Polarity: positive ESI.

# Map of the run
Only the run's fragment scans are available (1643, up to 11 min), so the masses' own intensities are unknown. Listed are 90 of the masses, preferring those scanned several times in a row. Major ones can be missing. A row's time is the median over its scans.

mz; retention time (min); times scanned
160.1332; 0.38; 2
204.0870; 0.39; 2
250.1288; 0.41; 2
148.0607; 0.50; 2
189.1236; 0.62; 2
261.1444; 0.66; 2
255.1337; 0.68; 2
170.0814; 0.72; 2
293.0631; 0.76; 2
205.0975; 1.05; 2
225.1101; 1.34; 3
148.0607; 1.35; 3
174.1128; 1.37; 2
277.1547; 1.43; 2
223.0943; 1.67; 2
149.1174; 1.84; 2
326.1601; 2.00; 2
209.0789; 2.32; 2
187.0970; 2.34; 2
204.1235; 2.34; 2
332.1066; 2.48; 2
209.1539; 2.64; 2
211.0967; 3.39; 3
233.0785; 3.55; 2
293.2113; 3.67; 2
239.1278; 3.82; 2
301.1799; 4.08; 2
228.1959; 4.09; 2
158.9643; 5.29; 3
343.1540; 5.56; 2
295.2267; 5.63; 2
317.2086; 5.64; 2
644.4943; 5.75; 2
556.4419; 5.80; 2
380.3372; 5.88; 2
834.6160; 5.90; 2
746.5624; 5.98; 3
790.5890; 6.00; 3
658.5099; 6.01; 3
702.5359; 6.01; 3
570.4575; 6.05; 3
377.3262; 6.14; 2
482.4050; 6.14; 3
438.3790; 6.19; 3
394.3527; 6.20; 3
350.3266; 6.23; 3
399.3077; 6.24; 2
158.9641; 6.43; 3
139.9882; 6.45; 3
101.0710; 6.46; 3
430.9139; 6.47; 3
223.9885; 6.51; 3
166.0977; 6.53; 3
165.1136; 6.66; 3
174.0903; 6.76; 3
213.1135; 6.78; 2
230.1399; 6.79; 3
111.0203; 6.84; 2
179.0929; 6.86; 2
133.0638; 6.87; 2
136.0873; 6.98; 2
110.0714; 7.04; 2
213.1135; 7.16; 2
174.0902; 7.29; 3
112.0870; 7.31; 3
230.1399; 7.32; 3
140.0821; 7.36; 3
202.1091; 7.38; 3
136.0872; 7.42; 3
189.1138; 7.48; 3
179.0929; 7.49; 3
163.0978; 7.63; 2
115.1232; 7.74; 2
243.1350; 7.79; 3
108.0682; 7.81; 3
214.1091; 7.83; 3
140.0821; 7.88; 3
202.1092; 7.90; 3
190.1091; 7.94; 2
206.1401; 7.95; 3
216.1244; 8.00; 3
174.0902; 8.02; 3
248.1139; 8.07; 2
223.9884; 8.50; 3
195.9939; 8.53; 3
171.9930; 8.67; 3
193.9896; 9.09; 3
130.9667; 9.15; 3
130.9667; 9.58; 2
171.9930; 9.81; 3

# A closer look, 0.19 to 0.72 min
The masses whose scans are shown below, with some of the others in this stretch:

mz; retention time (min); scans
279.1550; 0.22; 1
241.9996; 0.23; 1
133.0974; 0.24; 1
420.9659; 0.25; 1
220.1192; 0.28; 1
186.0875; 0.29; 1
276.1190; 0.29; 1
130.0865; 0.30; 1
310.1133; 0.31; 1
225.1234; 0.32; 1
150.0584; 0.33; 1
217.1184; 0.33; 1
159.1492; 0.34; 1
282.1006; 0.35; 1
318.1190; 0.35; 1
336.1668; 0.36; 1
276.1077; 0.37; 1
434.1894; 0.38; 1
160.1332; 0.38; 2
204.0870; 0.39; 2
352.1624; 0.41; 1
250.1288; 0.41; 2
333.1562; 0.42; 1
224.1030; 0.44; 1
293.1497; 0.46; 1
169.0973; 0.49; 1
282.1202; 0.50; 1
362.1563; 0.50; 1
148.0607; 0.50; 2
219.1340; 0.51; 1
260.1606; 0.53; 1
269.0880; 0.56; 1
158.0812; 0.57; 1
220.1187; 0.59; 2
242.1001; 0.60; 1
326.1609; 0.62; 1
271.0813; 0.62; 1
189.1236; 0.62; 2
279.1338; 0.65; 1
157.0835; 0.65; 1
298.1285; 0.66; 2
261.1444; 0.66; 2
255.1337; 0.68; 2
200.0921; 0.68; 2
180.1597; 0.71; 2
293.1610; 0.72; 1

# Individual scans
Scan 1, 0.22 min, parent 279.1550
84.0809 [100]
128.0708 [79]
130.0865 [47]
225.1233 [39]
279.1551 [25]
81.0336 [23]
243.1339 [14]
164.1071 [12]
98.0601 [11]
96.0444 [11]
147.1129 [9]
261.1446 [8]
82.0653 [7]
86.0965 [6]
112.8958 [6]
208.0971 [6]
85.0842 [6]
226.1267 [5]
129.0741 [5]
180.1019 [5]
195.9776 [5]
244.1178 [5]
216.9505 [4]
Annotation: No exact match. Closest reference: fructosyl-lysine, NC(CCCCNCC(=O)C(O)C(O)C(O)CO)C(=O)O ([M+H]+ 309.1656), shifted by -30.0106 (-CH2O). 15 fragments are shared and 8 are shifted. Formula C11H22N2O6, [M+H]+. The scaffold is a hypothesis.
Assigned peaks: 81.0336: C5H5O+ | 82.0653: C5H8N+ | 84.0809: C5H10N+ | 86.0965: C5H12N+ | 96.0444: C5H6NO+ | 98.0601: C5H8NO+ | 128.0708: C6H10NO2+ | 130.0865: C6H12NO2+ | 147.1129: C6H15N2O2+ | 164.1071: C10H14NO+ | 180.1019: C10H14NO2+ | 208.0971: C11H14NO3+ | 225.1233: C11H17N2O3+ loss of 3 H2O | 243.1339: C11H19N2O4+ loss of 2 H2O | 261.1446: C11H21N2O5+ loss of H2O | 279.1551: C11H23N2O6+ precursor

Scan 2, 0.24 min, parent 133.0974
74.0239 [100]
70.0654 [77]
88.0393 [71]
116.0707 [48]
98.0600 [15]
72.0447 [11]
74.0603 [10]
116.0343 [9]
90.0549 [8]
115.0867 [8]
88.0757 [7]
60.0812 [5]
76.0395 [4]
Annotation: Composition C5H13N2O2+; not identified further. Estimated probability 1.00. Likely class: Carboxylic acids and derivatives.
Assigned peaks: 60.0812: C3H10N+ loss of C2H3NO2 | 70.0654: C4H8N+ loss of CH5NO2 | 72.0447: C3H6NO+ loss of C2H7NO | 74.0239: C2H4NO2+ loss of C3H9N | 74.0603: C3H8NO+ loss of C2H5NO | 76.0395: C2H6NO2+ loss of C3H7N | 88.0393: C3H6NO2+ loss of C2H7N | 88.0757: C4H10NO+ loss of CH3NO | 90.0549: C3H8NO2+ loss of C2H5N | 98.0600: C5H8NO+ loss of H2O + NH3 | 115.0867: C5H11N2O+ loss of H2O | 116.0707: C5H10NO2+ loss of NH3

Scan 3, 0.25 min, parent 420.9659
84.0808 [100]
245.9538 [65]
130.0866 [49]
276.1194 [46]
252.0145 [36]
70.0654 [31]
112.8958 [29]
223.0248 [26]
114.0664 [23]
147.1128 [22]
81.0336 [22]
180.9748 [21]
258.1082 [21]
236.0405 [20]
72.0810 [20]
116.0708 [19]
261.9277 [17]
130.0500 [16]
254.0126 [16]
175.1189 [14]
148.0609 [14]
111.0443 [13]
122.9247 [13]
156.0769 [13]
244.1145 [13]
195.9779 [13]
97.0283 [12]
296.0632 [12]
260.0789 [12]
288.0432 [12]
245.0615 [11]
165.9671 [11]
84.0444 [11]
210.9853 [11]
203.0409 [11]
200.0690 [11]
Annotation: Small ions: 156.0769 C6H10N3O2+, 148.0609 C5H10NO4+, 147.1128 C6H15N2O2+, 130.0866 C6H12NO2+, 130.0500 C5H8NO3+, 116.0708 C5H10NO2+, 114.0664 C4H8N3O+, 111.0443 C6H7O2+, 97.0283 C5H5O2+, 84.0808 C5H10N+, 84.0444 C4H6NO+, 81.0336 C5H5O+, 72.0810 C4H10N+, 70.0654 C4H8N+. Often a marker: 84.0808 (lysine or pipecolate immonium), 70.0654 (proline immonium); isomers are possible.

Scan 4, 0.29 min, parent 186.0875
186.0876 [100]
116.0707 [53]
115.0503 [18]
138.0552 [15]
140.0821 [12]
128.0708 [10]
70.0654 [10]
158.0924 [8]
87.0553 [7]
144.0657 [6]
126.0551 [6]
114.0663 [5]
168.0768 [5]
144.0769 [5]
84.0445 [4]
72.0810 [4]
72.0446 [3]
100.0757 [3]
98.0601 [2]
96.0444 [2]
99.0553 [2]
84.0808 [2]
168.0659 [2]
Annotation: Ion formula probably C7H12N3O3+. Estimated probability 0.81.
Assigned peaks: 70.0654: C4H8N+ | 72.0446: C3H6NO+ | 72.0810: C4H10N+ | 84.0445: C4H6NO+ | 84.0808: C5H10N+ | 87.0553: C3H7N2O+ loss of C4H5NO2 | 96.0444: C5H6NO+ loss of C2H6N2O2 | 98.0601: C5H8NO+ loss of C2H4N2O2 | 99.0553: C4H7N2O+ loss of C3H5NO2 | 100.0757: C5H10NO+ loss of C2H2N2O2 | 114.0663: C4H8N3O+ loss of C3H4O2 | 115.0503: C4H7N2O2+ loss of C3H5NO | 116.0707: C5H10NO2+ loss of C2H2N2O | 126.0551: C6H8NO2+ loss of CH4N2O | 128.0708: C6H10NO2+ loss of CH2N2O | 140.0821: C6H10N3O+ loss of CH2O2 | 144.0657: C6H10NO3+ loss of CH2N2 | 144.0769: C5H10N3O2+ loss of C2H2O | 158.0924: C6H12N3O2+ loss of CO | 168.0768: C7H10N3O2+ loss of H2O | 186.0876: C7H12N3O3+ precursor

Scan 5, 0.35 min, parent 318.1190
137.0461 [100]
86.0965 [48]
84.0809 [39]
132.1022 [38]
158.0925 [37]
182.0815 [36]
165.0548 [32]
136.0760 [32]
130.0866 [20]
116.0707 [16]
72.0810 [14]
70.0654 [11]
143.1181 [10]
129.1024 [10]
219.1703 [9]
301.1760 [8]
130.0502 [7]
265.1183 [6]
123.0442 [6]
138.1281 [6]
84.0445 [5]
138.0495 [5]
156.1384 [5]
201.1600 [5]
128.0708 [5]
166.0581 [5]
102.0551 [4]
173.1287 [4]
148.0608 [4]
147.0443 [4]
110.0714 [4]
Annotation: Small ions: 158.0925 C6H12N3O2+, 156.1384 C9H18NO+, 143.1181 C7H15N2O+, 137.0461 C5H5N4O+, 136.0760 C8H10NO+, 132.1022 C6H14NO2+, 130.0866 C6H12NO2+, 130.0502 C5H8NO3+, 129.1024 C6H13N2O+, 123.0442 C7H7O2+, 116.0707 C5H10NO2+, 86.0965 C5H12N+, 84.0809 C5H10N+, 84.0445 C4H6NO+, 72.0810 C4H10N+, 70.0654 C4H8N+. Often a marker: 136.0760 (tyrosine immonium), 86.0965 (leucine or isoleucine immonium), 84.0809 (lysine or pipecolate immonium); isomers are possible.

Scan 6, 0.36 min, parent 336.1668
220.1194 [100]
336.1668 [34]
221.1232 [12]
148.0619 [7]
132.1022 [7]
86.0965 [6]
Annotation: Ion C15H22N5O4+, likely [M+H]+ of C15H21N5O4; structure open. Estimated probability 0.92. Likely class: Purine nucleosides.
Assigned peaks: 86.0965: C5H12N+ | 132.1022: C6H14NO2+ | 148.0619: C6H6N5+ | 220.1194: C10H14N5O+ | 336.1668: C15H22N5O4+ precursor

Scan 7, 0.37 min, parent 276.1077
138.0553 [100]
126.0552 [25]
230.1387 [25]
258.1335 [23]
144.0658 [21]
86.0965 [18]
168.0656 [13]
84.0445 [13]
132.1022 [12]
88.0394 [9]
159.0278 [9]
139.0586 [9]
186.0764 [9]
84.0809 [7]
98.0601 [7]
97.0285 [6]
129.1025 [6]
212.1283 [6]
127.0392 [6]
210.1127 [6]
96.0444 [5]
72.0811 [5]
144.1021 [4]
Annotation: Composition C11H18NO7+; not identified further. Estimated probability 0.99.
Possible structures (probability): CC(O)=NC1C2OCC(O2)C(O)C1OC(C)C(=O)O as [M+H]+: 18% | N-Acetylmuramic Acid, CC(=O)NC1C(O)OC(CO)C(O)C1OC(C)C(=O)O as [M+H-H2O]+: 16% | none of these: 66%
Assigned peaks: 72.0811: C4H10N+ | 84.0445: C4H6NO+ | 84.0809: C5H10N+ | 86.0965: C5H12N+ | 88.0394: C3H6NO2+ | 96.0444: C5H6NO+ | 97.0285: C5H5O2+ | 98.0601: C5H8NO+ | 126.0552: C6H8NO2+ | 127.0392: C6H7O3+ | 132.1022: C6H14NO2+ | 138.0553: C7H8NO2+ | 144.0658: C6H10NO3+ | 144.1021: C7H14NO2+ | 168.0656: C8H10NO3+ | 186.0764: C8H12NO4+ loss of C3H6O3

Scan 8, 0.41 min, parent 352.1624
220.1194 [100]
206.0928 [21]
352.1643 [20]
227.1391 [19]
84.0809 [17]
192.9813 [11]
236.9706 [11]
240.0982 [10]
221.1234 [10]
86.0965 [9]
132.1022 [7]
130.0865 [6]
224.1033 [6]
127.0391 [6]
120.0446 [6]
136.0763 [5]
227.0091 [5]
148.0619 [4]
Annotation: Mass differences fit C5H8O4 to 220.1194. Small ions: 136.0763 C8H10NO+, 132.1022 C6H14NO2+, 130.0865 C6H12NO2+, 127.0391 C6H7O3+, 86.0965 C5H12N+, 84.0809 C5H10N+. Often a marker: 84.0809 (lysine or pipecolate immonium); isomers are possible.

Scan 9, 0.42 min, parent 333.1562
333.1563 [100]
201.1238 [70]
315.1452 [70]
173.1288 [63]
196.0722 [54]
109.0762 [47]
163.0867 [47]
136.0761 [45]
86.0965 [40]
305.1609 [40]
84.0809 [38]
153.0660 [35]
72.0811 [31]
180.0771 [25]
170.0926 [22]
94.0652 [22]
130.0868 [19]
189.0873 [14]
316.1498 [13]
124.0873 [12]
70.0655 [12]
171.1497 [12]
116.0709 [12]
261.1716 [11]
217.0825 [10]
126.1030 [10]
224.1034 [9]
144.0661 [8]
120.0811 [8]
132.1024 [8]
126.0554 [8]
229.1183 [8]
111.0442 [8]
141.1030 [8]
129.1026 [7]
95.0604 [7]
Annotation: Formula only (level 4): C16H20N4O4, [M+H]+.
Assigned peaks: 70.0655: C4H8N+ | 72.0811: C4H10N+ | 84.0809: C5H10N+ | 86.0965: C5H12N+ | 94.0652: C6H8N+ | 95.0604: C5H7N2+ | 109.0762: C6H9N2+ | 111.0442: C6H7O2+ | 116.0709: C5H10NO2+ | 120.0811: C8H10N+ | 124.0873: C6H10N3+ | 126.0554: C6H8NO2+ | 126.1030: C6H12N3+ | 129.1026: C6H13N2O+ | 130.0868: C6H12NO2+ | 132.1024: C6H14NO2+ | 136.0761: C8H10NO+ | 141.1030: C7H13N2O+ | 144.0661: C6H10NO3+ | 153.0660: C7H9N2O2+ | 163.0867: C9H11N2O+ | 170.0926: C7H12N3O2+ | 173.1288: C8H17N2O2+ | 180.0771: C8H10N3O2+ | 189.0873: C7H13N2O4+ | 196.0722: C8H10N3O3+ | 201.1238: C9H17N2O3+ | 224.1034: C10H14N3O3+ | 229.1183: C10H17N2O4+ | 261.1716: C14H21N4O+ loss of C2O3 | 305.1609: C15H21N4O3+ loss of CO | 315.1452: C16H19N4O3+ loss of H2O | 333.1563: C16H21N4O4+ precursor

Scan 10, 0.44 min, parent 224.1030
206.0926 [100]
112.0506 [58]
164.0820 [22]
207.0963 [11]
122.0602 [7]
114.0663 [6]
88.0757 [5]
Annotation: Ion C10H14N3O3+, likely [M+H]+ of C10H13N3O3; structure open. Estimated probability 0.80.
Assigned peaks: 88.0757: C4H10NO+ | 112.0506: C4H6N3O+ | 114.0663: C4H8N3O+ | 122.0602: C7H8NO+ | 164.0820: C8H10N3O+ loss of C2H4O2 | 206.0926: C10H12N3O2+ loss of H2O

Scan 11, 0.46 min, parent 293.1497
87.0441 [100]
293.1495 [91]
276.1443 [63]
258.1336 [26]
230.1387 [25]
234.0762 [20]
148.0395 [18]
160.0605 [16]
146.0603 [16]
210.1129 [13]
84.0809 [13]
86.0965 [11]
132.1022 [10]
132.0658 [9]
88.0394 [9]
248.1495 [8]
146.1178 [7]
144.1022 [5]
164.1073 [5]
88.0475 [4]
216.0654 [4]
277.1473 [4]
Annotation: Ion formula probably C15H21N2O4+. Estimated probability 0.56.
Assigned peaks: 84.0809: C5H10N+ | 86.0965: C5H12N+ | 87.0441: C4H7O2+ | 88.0394: C3H6NO2+ | 132.0658: C5H10NO3+ | 132.1022: C6H14NO2+ | 144.1022: C7H14NO2+ | 146.0603: C9H8NO+ | 146.1178: C7H16NO2+ | 148.0395: C8H6NO2+ | 160.0605: C6H10NO4+ | 164.1073: C10H14NO+ | 210.1129: C11H16NO3+ loss of C4H5NO | 216.0654: C12H10NO3+ | 234.0762: C12H12NO4+ loss of C3H9N | 293.1495: C15H21N2O4+ precursor

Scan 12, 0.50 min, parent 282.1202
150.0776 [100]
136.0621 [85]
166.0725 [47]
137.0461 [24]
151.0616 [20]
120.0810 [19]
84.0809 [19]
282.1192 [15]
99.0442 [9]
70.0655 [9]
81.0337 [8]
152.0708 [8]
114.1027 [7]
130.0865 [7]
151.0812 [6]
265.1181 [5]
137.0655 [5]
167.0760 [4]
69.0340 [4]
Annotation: Composition C11H16N5O4+; not identified further. Estimated probability 0.97. Likely class: Purine nucleosides.
Assigned peaks: 69.0340: C4H5O+ | 70.0655: C4H8N+ | 81.0337: C5H5O+ | 84.0809: C5H10N+ | 99.0442: C5H7O2+ | 114.1027: C5H12N3+ | 120.0810: C8H10N+ | 130.0865: C6H12NO2+ | 136.0621: C5H6N5+ | 137.0461: C5H5N4O+ | 150.0776: C6H8N5+ | 151.0616: C6H7N4O+ | 152.0708: C8H10NO2+ | 166.0725: C6H8N5O+ | 282.1192: C11H16N5O4+ precursor

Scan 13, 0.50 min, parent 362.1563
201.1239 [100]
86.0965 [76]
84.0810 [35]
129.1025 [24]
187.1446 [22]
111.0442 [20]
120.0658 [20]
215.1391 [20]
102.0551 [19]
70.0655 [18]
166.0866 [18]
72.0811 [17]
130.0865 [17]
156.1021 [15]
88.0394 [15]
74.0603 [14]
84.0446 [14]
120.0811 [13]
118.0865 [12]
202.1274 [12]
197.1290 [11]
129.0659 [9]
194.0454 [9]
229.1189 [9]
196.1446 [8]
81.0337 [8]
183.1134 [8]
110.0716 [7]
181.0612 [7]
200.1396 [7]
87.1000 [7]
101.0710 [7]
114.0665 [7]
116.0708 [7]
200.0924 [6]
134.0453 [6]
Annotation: Ion C14H24N3O8+, likely [M+H]+ of C14H23N3O8; structure open. Estimated probability 0.95.
Assigned peaks: 70.0655: C4H8N+ | 72.0811: C4H10N+ | 74.0603: C3H8NO+ | 81.0337: C5H5O+ | 84.0446: C4H6NO+ | 84.0810: C5H10N+ | 86.0965: C5H12N+ | 88.0394: C3H6NO2+ | 101.0710: C4H9N2O+ | 102.0551: C4H8NO2+ | 110.0716: C5H8N3+ | 111.0442: C6H7O2+ | 114.0665: C4H8N3O+ | 116.0708: C5H10NO2+ | 118.0865: C5H12NO2+ | 120.0658: C4H10NO3+ | 120.0811: C8H10N+ | 129.0659: C5H9N2O2+ | 129.1025: C6H13N2O+ | 130.0865: C6H12NO2+ | 134.0453: C4H8NO4+ | 156.1021: C8H14NO2+ | 166.0866: C9H12NO2+ | 181.0612: C8H9N2O3+ | 183.1134: C9H15N2O2+ | 187.1446: C9H19N2O2+ | 194.0454: C9H8NO4+ | 196.1446: C10H18N3O+ | 197.1290: C10H17N2O2+ | 200.0924: C9H14NO4+ | 200.1396: C9H18N3O2+ | 201.1239: C9H17N2O3+ | 215.1391: C10H19N2O3+ | 229.1189: C10H17N2O4+

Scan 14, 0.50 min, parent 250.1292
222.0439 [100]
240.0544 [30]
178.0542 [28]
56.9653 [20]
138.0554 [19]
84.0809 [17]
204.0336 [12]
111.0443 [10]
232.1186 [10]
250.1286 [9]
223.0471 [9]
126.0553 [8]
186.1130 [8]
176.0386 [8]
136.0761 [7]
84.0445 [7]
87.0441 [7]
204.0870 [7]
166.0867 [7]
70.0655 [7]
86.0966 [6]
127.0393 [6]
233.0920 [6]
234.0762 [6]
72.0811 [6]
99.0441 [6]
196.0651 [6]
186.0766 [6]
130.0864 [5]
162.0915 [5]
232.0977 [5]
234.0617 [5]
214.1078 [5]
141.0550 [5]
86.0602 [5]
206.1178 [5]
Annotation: Ion formula probably C10H20NO6+. Much of the strong signal is not assigned to this ion.

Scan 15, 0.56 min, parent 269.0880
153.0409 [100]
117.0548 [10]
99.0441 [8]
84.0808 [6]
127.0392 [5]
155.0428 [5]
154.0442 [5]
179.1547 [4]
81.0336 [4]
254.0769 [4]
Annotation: Ion C10H13N4O5+, likely [M+H]+ of C10H12N4O5; structure open. Estimated probability 0.97.
Assigned peaks: 81.0336: C5H5O+ | 84.0808: C5H10N+ | 99.0441: C5H7O2+ | 117.0548: C5H9O3+ | 127.0392: C6H7O3+ | 153.0409: C5H5N4O2+

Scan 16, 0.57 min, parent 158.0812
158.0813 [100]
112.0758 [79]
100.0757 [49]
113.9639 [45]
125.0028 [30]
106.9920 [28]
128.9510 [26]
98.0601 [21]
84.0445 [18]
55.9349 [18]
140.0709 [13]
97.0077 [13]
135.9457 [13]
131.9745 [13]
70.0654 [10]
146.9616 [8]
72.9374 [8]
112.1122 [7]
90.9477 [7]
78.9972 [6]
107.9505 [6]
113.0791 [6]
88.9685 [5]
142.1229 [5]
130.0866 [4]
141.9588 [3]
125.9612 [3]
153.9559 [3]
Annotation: Ion C7H12NO3+, likely [M+H]+ of C7H11NO3; structure open. Estimated probability 0.92.
Assigned peaks: 70.0654: C4H8N+ loss of C3H4O3 | 84.0445: C4H6NO+ loss of C3H6O2 | 98.0601: C5H8NO+ loss of C2H4O2 | 100.0757: C5H10NO+ loss of C2H2O2 | 112.0758: C6H10NO+ loss of CH2O2 | 130.0866: C6H12NO2+ loss of CO | 140.0709: C7H10NO2+ loss of H2O | 158.0813: C7H12NO3+ precursor

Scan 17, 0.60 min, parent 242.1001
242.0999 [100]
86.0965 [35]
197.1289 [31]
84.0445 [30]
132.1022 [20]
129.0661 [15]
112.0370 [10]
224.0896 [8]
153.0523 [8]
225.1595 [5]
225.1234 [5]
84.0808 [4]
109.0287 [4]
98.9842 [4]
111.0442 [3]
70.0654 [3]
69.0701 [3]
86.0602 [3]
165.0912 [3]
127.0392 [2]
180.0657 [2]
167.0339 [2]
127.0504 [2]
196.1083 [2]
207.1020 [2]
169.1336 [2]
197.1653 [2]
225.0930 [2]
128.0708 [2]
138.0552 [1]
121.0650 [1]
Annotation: [M+Na]+ of C9H17NO5; best candidate, uncertain: pantothenic acid, CC(C)(CO)C(O)C(=O)NCCC(=O)O. Estimated probability 0.59.
Possible structures for C9H17NO5 [M+Na]+ (probability): pantothenic acid, CC(C)(CO)C(O)C(=O)NCCC(=O)O: 59% | none of these: 41%
Assigned peaks: 69.0701: C5H9+ | 70.0654: C4H8N+ | 84.0445: C4H6NO+ | 84.0808: C5H10N+ | 86.0602: C4H8NO+ | 86.0965: C5H12N+ | 109.0287: C6H5O2+ | 111.0442: C6H7O2+ | 112.0370: C3H7NNaO2+ | 121.0650: C8H9O+ | 127.0392: C6H7O3+ | 128.0708: C6H10NO2+ | 132.1022: C6H14NO2+ | 138.0552: C7H8NO2+ | 153.0523: C6H10NaO3+ loss of C3H7NO2 | 224.0896: C9H15NNaO4+ loss of H2O | 242.0999: C9H17NNaO5+ precursor

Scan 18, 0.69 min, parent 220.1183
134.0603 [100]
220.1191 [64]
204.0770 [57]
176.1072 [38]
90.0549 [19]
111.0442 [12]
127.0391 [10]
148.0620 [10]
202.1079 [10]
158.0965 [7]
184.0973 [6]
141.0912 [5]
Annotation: Elutes with scan 17, and the two masses fit one molecule, C9H17NO5, as [M+Na]+ there and [M+H]+ here. So this ion is probably C9H18NO5+.
Assigned peaks: 111.0442: C6H7O2+ | 127.0391: C6H7O3+ | 141.0912: C8H13O2+ loss of CH5NO3 | 184.0973: C9H14NO3+ loss of 2 H2O | 202.1079: C9H16NO4+ loss of H2O | 220.1191: C9H18NO5+ precursor

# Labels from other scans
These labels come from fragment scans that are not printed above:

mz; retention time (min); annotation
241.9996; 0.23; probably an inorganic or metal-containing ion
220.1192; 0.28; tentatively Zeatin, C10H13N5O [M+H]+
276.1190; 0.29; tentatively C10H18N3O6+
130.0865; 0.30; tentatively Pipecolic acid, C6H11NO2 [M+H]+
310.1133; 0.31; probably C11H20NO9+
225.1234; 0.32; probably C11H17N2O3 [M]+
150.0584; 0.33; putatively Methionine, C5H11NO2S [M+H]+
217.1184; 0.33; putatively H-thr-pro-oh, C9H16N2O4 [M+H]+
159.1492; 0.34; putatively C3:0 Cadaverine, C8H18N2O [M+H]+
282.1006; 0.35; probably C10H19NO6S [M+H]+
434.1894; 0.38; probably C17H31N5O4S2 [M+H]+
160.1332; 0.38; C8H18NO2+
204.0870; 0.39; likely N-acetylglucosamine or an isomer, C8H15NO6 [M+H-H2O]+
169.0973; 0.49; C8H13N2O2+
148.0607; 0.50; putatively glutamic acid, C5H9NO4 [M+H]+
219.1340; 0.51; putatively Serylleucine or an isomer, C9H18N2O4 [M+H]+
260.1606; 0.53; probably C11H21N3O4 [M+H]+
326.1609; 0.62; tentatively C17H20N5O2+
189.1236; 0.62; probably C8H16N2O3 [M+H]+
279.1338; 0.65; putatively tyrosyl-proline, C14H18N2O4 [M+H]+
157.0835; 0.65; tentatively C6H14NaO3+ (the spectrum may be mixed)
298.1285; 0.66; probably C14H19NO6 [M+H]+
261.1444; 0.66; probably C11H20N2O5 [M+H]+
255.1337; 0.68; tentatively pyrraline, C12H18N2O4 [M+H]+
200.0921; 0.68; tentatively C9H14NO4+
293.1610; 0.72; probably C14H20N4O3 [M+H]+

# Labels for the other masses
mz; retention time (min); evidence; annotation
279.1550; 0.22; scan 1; probably C11H22N2O6 [M+H]+
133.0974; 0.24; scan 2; C5H13N2O2+
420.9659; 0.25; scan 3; no label
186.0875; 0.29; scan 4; tentatively C7H12N3O3+
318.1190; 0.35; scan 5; no label
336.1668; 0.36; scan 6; probably C15H21N5O4 [M+H]+
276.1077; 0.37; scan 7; C11H18NO7+
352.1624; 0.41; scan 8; no label
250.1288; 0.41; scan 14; tentatively C10H20NO6+ (the spectrum may be mixed)
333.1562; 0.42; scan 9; probably C16H20N4O4 [M+H]+
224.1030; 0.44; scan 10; probably C10H13N3O3 [M+H]+
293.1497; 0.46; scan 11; tentatively C15H21N2O4+
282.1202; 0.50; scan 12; C11H16N5O4+
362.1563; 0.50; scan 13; probably C14H23N3O8 [M+H]+
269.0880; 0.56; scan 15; probably C10H12N4O5 [M+H]+
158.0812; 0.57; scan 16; probably C7H11NO3 [M+H]+
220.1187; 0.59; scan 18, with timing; probably [M+H]+ of the molecule that gives 242.1001 (tentatively pantothenic acid)
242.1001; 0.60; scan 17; tentatively pantothenic acid, C9H17NO5 [M+Na]+
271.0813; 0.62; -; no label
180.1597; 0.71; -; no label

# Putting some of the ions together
- At 0.60 min, 2 masses probably come from one molecule, tentatively pantothenic acid (C9H17NO5): 242.1001 [M+Na]+ and 220.1187 [M+H]+.